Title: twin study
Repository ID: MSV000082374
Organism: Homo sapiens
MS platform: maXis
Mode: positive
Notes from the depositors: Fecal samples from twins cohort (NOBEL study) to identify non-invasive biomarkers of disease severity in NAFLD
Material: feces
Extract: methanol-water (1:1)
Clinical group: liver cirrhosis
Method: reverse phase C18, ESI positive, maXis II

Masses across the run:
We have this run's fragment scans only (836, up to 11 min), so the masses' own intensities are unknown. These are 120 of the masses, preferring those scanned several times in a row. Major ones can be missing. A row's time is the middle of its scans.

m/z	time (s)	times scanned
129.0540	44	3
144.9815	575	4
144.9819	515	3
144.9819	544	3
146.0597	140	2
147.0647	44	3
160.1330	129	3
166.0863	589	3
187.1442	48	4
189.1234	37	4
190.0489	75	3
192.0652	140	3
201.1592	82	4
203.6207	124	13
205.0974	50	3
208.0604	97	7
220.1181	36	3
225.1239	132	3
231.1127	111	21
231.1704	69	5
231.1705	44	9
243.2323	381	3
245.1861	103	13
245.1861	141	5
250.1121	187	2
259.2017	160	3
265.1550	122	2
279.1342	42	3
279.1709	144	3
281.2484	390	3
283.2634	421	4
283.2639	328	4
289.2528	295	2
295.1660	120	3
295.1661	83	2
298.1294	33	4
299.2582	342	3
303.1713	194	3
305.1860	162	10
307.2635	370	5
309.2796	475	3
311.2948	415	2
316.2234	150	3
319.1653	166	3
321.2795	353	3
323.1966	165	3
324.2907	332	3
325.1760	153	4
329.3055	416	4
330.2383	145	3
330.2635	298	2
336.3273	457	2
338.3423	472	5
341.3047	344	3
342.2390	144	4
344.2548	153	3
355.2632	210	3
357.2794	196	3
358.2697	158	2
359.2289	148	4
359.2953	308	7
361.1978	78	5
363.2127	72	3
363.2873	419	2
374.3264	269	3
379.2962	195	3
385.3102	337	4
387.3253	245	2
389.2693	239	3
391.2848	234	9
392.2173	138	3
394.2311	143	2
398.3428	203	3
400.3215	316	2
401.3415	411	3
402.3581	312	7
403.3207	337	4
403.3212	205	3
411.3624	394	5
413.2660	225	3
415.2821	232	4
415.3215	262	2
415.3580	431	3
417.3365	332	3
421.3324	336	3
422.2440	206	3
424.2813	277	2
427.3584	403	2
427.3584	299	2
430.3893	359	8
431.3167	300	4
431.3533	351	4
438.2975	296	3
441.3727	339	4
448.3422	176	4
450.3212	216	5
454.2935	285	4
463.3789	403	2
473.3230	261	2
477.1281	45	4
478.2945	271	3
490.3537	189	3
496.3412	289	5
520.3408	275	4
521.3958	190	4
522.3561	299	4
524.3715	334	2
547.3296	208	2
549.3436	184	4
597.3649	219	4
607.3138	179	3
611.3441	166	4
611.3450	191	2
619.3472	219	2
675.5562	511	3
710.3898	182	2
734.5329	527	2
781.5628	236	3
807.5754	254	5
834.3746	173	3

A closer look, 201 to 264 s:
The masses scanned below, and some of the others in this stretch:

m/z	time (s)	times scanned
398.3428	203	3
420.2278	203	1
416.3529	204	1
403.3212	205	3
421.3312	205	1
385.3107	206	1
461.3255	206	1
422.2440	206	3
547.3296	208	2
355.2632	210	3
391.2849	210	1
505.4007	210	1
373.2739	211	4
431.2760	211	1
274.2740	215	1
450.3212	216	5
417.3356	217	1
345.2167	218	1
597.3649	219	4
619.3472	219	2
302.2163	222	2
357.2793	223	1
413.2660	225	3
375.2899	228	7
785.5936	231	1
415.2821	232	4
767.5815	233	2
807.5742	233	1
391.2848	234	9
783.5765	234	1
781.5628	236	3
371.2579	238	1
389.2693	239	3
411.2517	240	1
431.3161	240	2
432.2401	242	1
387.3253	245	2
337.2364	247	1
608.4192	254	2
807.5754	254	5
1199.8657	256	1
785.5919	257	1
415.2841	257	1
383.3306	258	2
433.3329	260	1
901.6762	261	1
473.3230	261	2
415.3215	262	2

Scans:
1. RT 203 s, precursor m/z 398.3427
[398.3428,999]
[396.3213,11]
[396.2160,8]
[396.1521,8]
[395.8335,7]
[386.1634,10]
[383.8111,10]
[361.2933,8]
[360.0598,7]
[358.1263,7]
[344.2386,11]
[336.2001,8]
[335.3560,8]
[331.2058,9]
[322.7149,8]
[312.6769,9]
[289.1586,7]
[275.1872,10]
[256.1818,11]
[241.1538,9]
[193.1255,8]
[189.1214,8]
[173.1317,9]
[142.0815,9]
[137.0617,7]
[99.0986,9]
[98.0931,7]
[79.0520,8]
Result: Best ion formula, uncertain: C27H44NO+.

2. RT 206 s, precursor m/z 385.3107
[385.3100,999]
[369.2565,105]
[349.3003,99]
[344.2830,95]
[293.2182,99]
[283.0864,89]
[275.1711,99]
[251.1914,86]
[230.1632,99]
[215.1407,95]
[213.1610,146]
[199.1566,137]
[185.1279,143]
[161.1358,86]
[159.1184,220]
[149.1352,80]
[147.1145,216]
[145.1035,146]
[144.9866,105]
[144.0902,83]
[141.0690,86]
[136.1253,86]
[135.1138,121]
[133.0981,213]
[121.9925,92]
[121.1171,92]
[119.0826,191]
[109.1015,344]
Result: Best ion formula, uncertain: C26H41O2+.

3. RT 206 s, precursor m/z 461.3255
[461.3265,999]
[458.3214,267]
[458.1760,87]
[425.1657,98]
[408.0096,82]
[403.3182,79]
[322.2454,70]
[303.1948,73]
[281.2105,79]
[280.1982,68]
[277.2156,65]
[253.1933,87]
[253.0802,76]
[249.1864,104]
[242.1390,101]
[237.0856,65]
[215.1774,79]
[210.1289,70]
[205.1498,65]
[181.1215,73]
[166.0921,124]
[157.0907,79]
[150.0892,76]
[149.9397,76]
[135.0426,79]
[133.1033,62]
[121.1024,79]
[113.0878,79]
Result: No confident match or formula.

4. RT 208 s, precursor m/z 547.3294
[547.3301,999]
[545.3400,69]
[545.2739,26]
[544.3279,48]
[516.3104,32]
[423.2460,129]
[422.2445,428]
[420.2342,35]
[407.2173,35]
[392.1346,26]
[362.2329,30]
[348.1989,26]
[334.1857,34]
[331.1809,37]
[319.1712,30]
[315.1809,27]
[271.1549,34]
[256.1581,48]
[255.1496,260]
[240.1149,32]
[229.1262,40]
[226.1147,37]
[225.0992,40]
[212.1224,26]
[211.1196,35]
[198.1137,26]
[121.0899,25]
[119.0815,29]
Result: Ion C32H43N4O4+, likely [M+H]+ of C32H42N4O4; structure open. A better scan would help confirm this. Estimated probability 0.74.
Annotated peaks:
119.0815 C4H11N2O2+
255.1496 C16H19N2O+
256.1581 C16H20N2O+•
271.1549 C15H19N4O+
315.1809 C17H23N4O2+
331.1809 C22H23N2O+
362.2329 C21H32NO4+
547.3301 C32H43N4O4+ (precursor)

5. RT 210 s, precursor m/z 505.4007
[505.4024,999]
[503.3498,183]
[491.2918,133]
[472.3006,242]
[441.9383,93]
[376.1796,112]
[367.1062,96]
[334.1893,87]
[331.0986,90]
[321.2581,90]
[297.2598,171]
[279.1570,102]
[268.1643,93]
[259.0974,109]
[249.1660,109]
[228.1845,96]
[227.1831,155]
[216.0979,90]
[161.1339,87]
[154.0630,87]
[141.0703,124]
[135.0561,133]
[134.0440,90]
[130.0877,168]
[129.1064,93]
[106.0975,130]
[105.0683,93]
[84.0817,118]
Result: Best ion formula, uncertain: C30H53N2O4+. A better scan would help confirm this.

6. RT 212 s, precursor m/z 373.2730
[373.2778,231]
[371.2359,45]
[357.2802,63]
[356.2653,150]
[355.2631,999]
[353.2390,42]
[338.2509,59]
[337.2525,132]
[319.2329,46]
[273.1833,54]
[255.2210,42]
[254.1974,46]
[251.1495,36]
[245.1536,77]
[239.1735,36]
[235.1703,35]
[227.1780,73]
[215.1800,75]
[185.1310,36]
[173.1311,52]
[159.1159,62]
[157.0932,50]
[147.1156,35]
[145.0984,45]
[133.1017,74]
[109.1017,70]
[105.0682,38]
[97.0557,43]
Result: The ion is C24H37O3+. Estimated probability 0.98. Likely class: Steroids and steroid derivatives.
Annotated peaks:
109.1017 C8H13+
133.1017 C10H13+
159.1159 C12H15+
173.1311 C13H17+
215.1800 C16H23+
227.1780 C17H23+
245.1536 C16H21O2+
273.1833 C18H25O2+
337.2525 C24H33O+ (loss of 2 H2O)
355.2631 C24H35O2+ (loss of H2O)

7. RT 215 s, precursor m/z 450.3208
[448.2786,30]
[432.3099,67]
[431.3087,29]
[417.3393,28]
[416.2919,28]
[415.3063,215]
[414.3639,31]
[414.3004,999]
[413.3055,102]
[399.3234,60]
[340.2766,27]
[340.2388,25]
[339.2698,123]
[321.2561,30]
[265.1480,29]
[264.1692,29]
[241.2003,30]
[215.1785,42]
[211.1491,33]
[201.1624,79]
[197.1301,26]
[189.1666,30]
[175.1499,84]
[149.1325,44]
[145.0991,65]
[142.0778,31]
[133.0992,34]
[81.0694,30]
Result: Glycoursodeoxycholic acid, CC(CCC(=O)NCC(=O)O)C1CCC2C3C(O)CC4CC(O)CCC4(C)C3CCC12C or a close isomer (C26H43NO5, [M+H]+). Estimated probability 0.92. Likely class: Steroids and steroid derivatives.
Annotated peaks:
149.1325 C11H17+
201.1624 C15H21+
215.1785 C16H23+
414.3004 C26H40NO3+ (loss of 2 H2O)
432.3099 C26H42NO4+ (loss of H2O)

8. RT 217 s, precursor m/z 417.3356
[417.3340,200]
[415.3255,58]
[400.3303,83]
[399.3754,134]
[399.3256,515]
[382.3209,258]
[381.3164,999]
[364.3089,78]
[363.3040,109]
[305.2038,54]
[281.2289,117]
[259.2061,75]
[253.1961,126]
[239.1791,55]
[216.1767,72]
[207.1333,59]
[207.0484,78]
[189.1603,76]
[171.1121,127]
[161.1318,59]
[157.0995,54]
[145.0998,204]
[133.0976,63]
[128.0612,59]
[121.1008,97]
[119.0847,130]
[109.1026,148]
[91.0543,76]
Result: The ion is C27H45O3+. Estimated probability 1.00. Likely class: Steroids and steroid derivatives.
Annotated peaks:
91.0543 C7H7+
119.0847 C9H11+
121.1008 C9H13+
145.0998 C11H13+
161.1318 C12H17+
259.2061 C18H27O+
363.3040 C27H39+ (loss of 3 H2O)
381.3164 C27H41O+ (loss of 2 H2O)
399.3256 C27H43O2+ (loss of H2O)
417.3340 C27H45O3+ (precursor)

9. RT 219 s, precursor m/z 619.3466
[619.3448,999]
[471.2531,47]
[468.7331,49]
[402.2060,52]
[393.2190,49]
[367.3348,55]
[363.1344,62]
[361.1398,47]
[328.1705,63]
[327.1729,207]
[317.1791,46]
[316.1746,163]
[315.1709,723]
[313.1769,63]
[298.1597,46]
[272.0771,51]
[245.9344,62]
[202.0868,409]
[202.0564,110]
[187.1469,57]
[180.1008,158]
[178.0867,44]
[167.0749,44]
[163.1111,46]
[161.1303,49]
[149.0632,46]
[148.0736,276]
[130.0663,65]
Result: Likely Stercobilinogen, CCC1C(=O)NC(Cc2[nH]c(Cc3[nH]c(CC4NC(=O)C(C)C4CC)c(C)c3CCC(=O)O)c(CCC(=O)O)c2C)C1C (C33H48N4O6, [M+Na]+). A better scan would help confirm this. Estimated probability 0.72.
Structure candidates for C33H48N4O6 [M+Na]+, most likely first:
72% Stercobilinogen, CCC1C(=O)NC(Cc2[nH]c(Cc3[nH]c(CC4NC(=O)C(C)C4CC)c(C)c3CCC(=O)O)c(CCC(=O)O)c2C)C1C
28% not listed
Annotated peaks:
148.0736 C7H11NNaO+
163.1111 C11H15O+
178.0867 C10H12NO2+
180.1008 C10H14NO2+
187.1469 C14H19+
202.0868 C12H12NO2+
272.0771 C15H11N3NaO+
363.1344 C21H19N2O4+
402.2060 C26H28NO3+
619.3448 C33H48N4NaO6+ (precursor)

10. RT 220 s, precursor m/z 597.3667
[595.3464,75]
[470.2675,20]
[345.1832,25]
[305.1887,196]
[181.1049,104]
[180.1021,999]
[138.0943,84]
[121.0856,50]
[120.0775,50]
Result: Appears at about the same time as scan 9, and the two masses fit one molecule, C33H48N4O6, as [M+Na]+ there and [M+H]+ here. Likely Stercobilinogen, CCC1C(=O)NC(Cc2[nH]c(Cc3[nH]c(CC4NC(=O)C(C)C4CC)c(C)c3CCC(=O)O)c(CCC(=O)O)c2C)C1C (C33H48N4O6, [M+H]+). Estimated probability 0.74.
Structure candidates for C33H48N4O6 [M+H]+, most likely first:
74% Stercobilinogen, CCC1C(=O)NC(Cc2[nH]c(Cc3[nH]c(CC4NC(=O)C(C)C4CC)c(C)c3CCC(=O)O)c(CCC(=O)O)c2C)C1C
26% not listed
Annotated peaks:
121.0856 C5H13O3+
180.1021 C10H14NO2+
305.1887 C22H25O+

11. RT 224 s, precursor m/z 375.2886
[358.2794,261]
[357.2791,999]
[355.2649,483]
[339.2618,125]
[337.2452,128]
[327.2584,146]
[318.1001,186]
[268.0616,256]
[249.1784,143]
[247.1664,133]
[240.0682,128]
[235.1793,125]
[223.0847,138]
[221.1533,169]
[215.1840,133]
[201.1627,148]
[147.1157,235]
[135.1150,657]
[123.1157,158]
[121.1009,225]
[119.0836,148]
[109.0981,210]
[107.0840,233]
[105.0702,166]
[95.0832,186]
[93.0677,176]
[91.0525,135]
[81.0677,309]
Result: The ion is C24H39O3+. Some main peaks are unassigned, so the spectrum may be mixed.

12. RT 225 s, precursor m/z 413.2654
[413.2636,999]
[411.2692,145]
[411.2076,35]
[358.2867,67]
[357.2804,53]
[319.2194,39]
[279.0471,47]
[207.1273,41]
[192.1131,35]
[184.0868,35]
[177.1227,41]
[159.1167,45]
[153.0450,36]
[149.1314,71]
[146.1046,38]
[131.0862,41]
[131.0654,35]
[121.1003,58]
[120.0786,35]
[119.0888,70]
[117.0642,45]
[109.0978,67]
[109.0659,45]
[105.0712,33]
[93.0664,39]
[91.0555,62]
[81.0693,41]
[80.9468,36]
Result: Best ion formula, uncertain: C24H38NaO4+.

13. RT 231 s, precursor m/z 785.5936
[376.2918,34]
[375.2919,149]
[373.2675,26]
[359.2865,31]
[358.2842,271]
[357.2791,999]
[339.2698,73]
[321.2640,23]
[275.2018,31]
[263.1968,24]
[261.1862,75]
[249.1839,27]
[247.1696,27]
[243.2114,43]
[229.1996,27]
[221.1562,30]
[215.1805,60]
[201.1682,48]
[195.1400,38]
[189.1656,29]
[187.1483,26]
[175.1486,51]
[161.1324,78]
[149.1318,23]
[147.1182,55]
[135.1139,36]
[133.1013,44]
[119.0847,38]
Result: The ion is C48H81O8+. Estimated probability 1.00. Likely class: Steroids and steroid derivatives.
Annotated peaks:
133.1013 C10H13+
161.1324 C12H17+
175.1486 C13H19+
243.2114 C18H27+
339.2698 C24H35O+
357.2791 C24H37O2+

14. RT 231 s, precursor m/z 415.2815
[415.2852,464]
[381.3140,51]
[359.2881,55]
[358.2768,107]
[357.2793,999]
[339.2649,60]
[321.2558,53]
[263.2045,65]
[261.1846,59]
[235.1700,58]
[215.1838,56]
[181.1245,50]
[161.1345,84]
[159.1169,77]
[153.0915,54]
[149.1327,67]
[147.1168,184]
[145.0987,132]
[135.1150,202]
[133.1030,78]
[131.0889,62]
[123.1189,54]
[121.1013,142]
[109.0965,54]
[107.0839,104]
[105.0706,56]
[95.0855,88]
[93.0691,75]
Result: The ion is C24H40NaO4+. Estimated probability 1.00. Likely class: Steroids and steroid derivatives.
Annotated peaks:
93.0691 C7H9+
95.0855 C7H11+
105.0706 C8H9+
121.1013 C9H13+
147.1168 C11H15+
149.1327 C11H17+
153.0915 C9H13O2+
159.1169 C12H15+
235.1700 C15H23O2+
261.1846 C17H25O2+
357.2793 C24H37O2+
415.2852 C24H40NaO4+ (precursor)

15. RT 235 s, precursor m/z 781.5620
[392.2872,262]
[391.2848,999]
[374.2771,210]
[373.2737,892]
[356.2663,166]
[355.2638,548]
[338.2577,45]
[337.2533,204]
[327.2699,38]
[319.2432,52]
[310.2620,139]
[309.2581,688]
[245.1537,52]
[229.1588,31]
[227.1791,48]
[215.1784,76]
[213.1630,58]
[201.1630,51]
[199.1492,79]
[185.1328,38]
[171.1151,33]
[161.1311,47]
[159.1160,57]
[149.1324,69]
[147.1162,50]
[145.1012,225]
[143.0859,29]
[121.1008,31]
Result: The ion is C48H77O8+. Estimated probability 1.00. Likely class: Steroids and steroid derivatives.
Annotated peaks:
145.1012 C11H13+
147.1162 C11H15+
149.1324 C11H17+
159.1160 C12H15+
161.1311 C12H17+
201.1630 C15H21+
213.1630 C16H21+
215.1784 C16H23+
227.1791 C17H23+
245.1537 C16H21O2+
309.2581 C23H33+
319.2432 C24H31+
337.2533 C24H33O+
355.2638 C24H35O2+
373.2737 C24H37O3+
391.2848 C24H39O4+

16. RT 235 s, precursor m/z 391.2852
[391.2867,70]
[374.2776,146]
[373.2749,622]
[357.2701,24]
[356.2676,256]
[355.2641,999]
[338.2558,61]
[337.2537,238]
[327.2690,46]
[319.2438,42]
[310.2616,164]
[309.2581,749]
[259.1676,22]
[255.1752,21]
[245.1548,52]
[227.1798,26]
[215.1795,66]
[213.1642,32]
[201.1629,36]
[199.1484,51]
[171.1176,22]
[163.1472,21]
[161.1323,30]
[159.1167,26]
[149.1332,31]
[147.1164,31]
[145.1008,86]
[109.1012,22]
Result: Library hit: 12-Ketolithocholic acid; C24H38O4; [M+H]+; CC(CCC(=O)O)C1CCC2C3CCC4CC(O)CCC4(C)C3CC(=O)C12C. (Steroids and steroid derivatives).
Annotated peaks:
145.1008 C11H13+
149.1332 C11H17+
161.1323 C12H17+
163.1472 C12H19+
199.1484 C15H19+
201.1629 C15H21+
213.1642 C16H21+
215.1795 C16H23+
227.1798 C17H23+
259.1676 C17H23O2+
309.2581 C23H33+
327.2690 C23H35O+ (loss of CH2O2 + H2O)
337.2537 C24H33O+ (loss of 3 H2O)
355.2641 C24H35O2+ (loss of 2 H2O)
373.2749 C24H37O3+ (loss of H2O)
391.2867 C24H39O4+ (precursor)

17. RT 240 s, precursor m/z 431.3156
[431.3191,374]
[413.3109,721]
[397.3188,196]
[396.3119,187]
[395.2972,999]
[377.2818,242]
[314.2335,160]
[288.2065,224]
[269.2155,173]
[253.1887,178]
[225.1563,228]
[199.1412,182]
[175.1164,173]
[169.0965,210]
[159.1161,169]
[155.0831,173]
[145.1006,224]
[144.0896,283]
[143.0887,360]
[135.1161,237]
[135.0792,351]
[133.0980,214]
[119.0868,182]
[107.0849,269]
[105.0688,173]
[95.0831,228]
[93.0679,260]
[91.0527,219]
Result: The ion is C27H43O4+.

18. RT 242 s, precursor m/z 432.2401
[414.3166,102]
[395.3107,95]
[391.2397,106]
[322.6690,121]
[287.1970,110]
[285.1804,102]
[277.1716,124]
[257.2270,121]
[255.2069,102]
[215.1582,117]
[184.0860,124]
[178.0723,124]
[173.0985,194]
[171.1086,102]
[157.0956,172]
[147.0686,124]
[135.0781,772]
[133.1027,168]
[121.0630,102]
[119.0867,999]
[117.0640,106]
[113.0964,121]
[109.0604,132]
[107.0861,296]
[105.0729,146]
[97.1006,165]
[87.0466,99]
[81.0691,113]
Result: Best ion formula, uncertain: C24H34NO6+. A better scan would help confirm this. Some main peaks are unassigned, so the spectrum may be mixed.

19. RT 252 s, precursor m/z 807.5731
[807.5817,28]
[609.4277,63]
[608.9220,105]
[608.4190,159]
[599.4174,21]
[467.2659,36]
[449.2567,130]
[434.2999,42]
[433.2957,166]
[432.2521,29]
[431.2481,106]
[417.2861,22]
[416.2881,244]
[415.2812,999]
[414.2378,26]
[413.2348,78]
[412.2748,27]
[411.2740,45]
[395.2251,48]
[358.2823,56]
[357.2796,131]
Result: The ion is C48H80NaO8+. Estimated probability 1.00. Likely class: Steroids and steroid derivatives.
Annotated peaks:
357.2796 C24H37O2+
411.2740 C23H39O6+
433.2957 C26H41O5+
609.4277 C33H62NaO8+
807.5817 C48H80NaO8+ (precursor)

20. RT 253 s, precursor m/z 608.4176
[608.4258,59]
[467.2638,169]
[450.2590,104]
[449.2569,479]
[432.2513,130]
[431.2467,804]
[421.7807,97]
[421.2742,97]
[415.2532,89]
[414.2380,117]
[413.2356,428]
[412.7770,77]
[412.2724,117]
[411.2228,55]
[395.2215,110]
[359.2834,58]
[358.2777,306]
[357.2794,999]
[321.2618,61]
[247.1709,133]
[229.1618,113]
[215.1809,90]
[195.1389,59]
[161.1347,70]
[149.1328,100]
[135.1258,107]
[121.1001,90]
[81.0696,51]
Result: By mass alone: 149.1328 C11H17+, 81.0696 C6H9+.

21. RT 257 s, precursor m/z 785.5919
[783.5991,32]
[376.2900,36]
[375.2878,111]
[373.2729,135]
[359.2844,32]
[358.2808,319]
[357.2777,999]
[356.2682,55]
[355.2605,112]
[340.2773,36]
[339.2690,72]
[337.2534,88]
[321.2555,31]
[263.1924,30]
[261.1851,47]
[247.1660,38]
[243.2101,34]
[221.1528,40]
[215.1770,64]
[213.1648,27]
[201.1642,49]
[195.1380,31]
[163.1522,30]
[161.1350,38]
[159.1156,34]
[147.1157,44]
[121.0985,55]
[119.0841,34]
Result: The ion is C48H81O8+. Estimated probability 1.00. Likely class: Steroids and steroid derivatives.
Annotated peaks:
147.1157 C11H15+
201.1642 C15H21+
261.1851 C17H25O2+
337.2534 C24H33O+
339.2690 C24H35O+
355.2605 C24H35O2+
357.2777 C24H37O2+
373.2729 C24H37O3+
375.2878 C24H39O3+

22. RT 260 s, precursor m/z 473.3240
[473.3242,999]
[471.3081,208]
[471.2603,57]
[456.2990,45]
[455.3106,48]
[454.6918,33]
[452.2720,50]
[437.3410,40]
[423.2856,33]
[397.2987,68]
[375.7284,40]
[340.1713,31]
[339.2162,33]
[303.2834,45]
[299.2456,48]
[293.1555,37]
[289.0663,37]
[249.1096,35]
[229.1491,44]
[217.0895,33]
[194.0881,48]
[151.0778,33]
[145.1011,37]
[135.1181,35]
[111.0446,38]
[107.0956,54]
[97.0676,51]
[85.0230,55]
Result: Mass differences fit H2O to 455.3106. By mass alone: 145.1011 C11H13+, 111.0446 C6H7O2+.

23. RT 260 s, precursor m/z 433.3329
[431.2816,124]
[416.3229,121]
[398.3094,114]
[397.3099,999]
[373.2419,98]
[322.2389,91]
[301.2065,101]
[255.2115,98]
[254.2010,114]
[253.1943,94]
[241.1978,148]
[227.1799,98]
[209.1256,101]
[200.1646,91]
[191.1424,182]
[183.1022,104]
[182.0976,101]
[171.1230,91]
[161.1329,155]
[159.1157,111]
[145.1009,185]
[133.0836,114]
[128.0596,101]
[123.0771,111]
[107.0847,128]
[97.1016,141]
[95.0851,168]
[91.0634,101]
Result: The ion is C27H45O4+. Estimated probability 0.91. Likely class: Steroids and steroid derivatives.
Annotated peaks:
95.0851 C7H11+
97.1016 C7H13+
107.0847 C8H11+
145.1009 C11H13+
159.1157 C12H15+
161.1329 C12H17+
183.1022 C10H15O3+
191.1424 C13H19O+
227.1799 C17H23+
254.2010 C19H26+•
255.2115 C19H27+
397.3099 C27H41O2+ (loss of 2 H2O)

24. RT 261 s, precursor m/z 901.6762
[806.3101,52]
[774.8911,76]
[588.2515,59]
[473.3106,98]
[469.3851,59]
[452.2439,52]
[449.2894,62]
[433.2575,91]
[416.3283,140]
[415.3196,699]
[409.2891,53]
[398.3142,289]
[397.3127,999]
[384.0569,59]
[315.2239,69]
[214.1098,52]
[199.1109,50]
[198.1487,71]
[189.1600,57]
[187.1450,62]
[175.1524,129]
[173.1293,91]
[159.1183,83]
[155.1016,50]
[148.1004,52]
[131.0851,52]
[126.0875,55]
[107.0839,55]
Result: The ion is C54H93O10+.

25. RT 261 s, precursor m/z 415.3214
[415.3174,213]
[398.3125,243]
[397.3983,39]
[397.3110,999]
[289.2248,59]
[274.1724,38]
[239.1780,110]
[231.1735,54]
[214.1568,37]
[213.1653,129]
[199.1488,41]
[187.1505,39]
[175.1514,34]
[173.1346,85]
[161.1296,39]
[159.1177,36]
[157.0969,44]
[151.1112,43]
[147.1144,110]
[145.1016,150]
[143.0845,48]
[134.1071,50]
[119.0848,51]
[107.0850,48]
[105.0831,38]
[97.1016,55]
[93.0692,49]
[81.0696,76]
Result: The ion is C27H43O3+. Estimated probability 0.99. Likely class: Steroids and steroid derivatives.
Annotated peaks:
81.0696 C6H9+
93.0692 C7H9+
97.1016 C7H13+
107.0850 C8H11+
119.0848 C9H11+
143.0845 C11H11+
145.1016 C11H13+
151.1112 C10H15O+
199.1488 C15H19+
231.1735 C16H23O+
239.1780 C18H23+
397.3110 C27H41O2+ (loss of H2O)
415.3174 C27H43O3+ (precursor)

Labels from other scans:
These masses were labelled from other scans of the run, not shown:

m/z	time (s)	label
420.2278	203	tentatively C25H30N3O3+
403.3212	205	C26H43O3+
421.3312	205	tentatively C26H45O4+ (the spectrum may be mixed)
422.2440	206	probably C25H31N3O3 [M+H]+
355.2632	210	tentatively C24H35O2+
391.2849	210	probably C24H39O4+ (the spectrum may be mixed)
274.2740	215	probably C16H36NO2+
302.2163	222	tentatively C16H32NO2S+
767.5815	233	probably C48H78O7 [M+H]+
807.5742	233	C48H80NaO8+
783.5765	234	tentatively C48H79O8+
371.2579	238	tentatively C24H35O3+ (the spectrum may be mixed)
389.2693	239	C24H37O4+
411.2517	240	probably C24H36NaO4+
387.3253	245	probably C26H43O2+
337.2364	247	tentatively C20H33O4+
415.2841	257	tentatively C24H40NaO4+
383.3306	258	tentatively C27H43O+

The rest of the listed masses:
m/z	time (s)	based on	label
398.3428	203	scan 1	tentatively C27H44NO+
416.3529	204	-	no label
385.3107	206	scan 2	tentatively C26H41O2+
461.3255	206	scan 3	no label
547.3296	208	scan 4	probably C32H42N4O4 [M+H]+
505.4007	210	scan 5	tentatively C30H53N2O4+
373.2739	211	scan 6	C24H37O3+
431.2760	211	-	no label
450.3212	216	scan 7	Glycoursodeoxycholic acid or an isomer, C26H43NO5 [M+H]+
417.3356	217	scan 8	C27H45O3+
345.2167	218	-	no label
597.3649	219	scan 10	likely Stercobilinogen, C33H48N4O6 [M+H]+
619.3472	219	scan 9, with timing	probably [M+Na]+ of the molecule that gives 597.3649 (likely Stercobilinogen)
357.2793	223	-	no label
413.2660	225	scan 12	tentatively C24H38NaO4+
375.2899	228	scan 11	probably C24H39O3+ (the spectrum may be mixed)
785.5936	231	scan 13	C48H81O8+
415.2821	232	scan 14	C24H40NaO4+
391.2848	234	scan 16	putatively 12-Ketolithocholic acid, C24H38O4 [M+H]+
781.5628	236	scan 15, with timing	probably [2M+H]+ of the molecule that gives 391.2848 (putatively 12-Ketolithocholic acid)
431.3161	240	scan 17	probably C27H43O4+
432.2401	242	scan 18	tentatively C24H34NO6+ (the spectrum may be mixed)
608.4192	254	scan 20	no label
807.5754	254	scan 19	C48H80NaO8+
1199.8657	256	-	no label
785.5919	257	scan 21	C48H81O8+
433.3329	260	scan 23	C27H45O4+
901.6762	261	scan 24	probably C54H93O10+
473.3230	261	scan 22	no label
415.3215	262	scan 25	C27H43O3+

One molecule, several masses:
- At 219 s, 2 masses probably come from one molecule, likely Stercobilinogen (C33H48N4O6): 597.3649 [M+H]+ and 619.3472 [M+Na]+.
- At 234 s, 2 masses probably come from one molecule, putatively 12-Ketolithocholic acid (C24H38O4): 391.2848 [M+H]+ and 781.5628 [2M+H]+.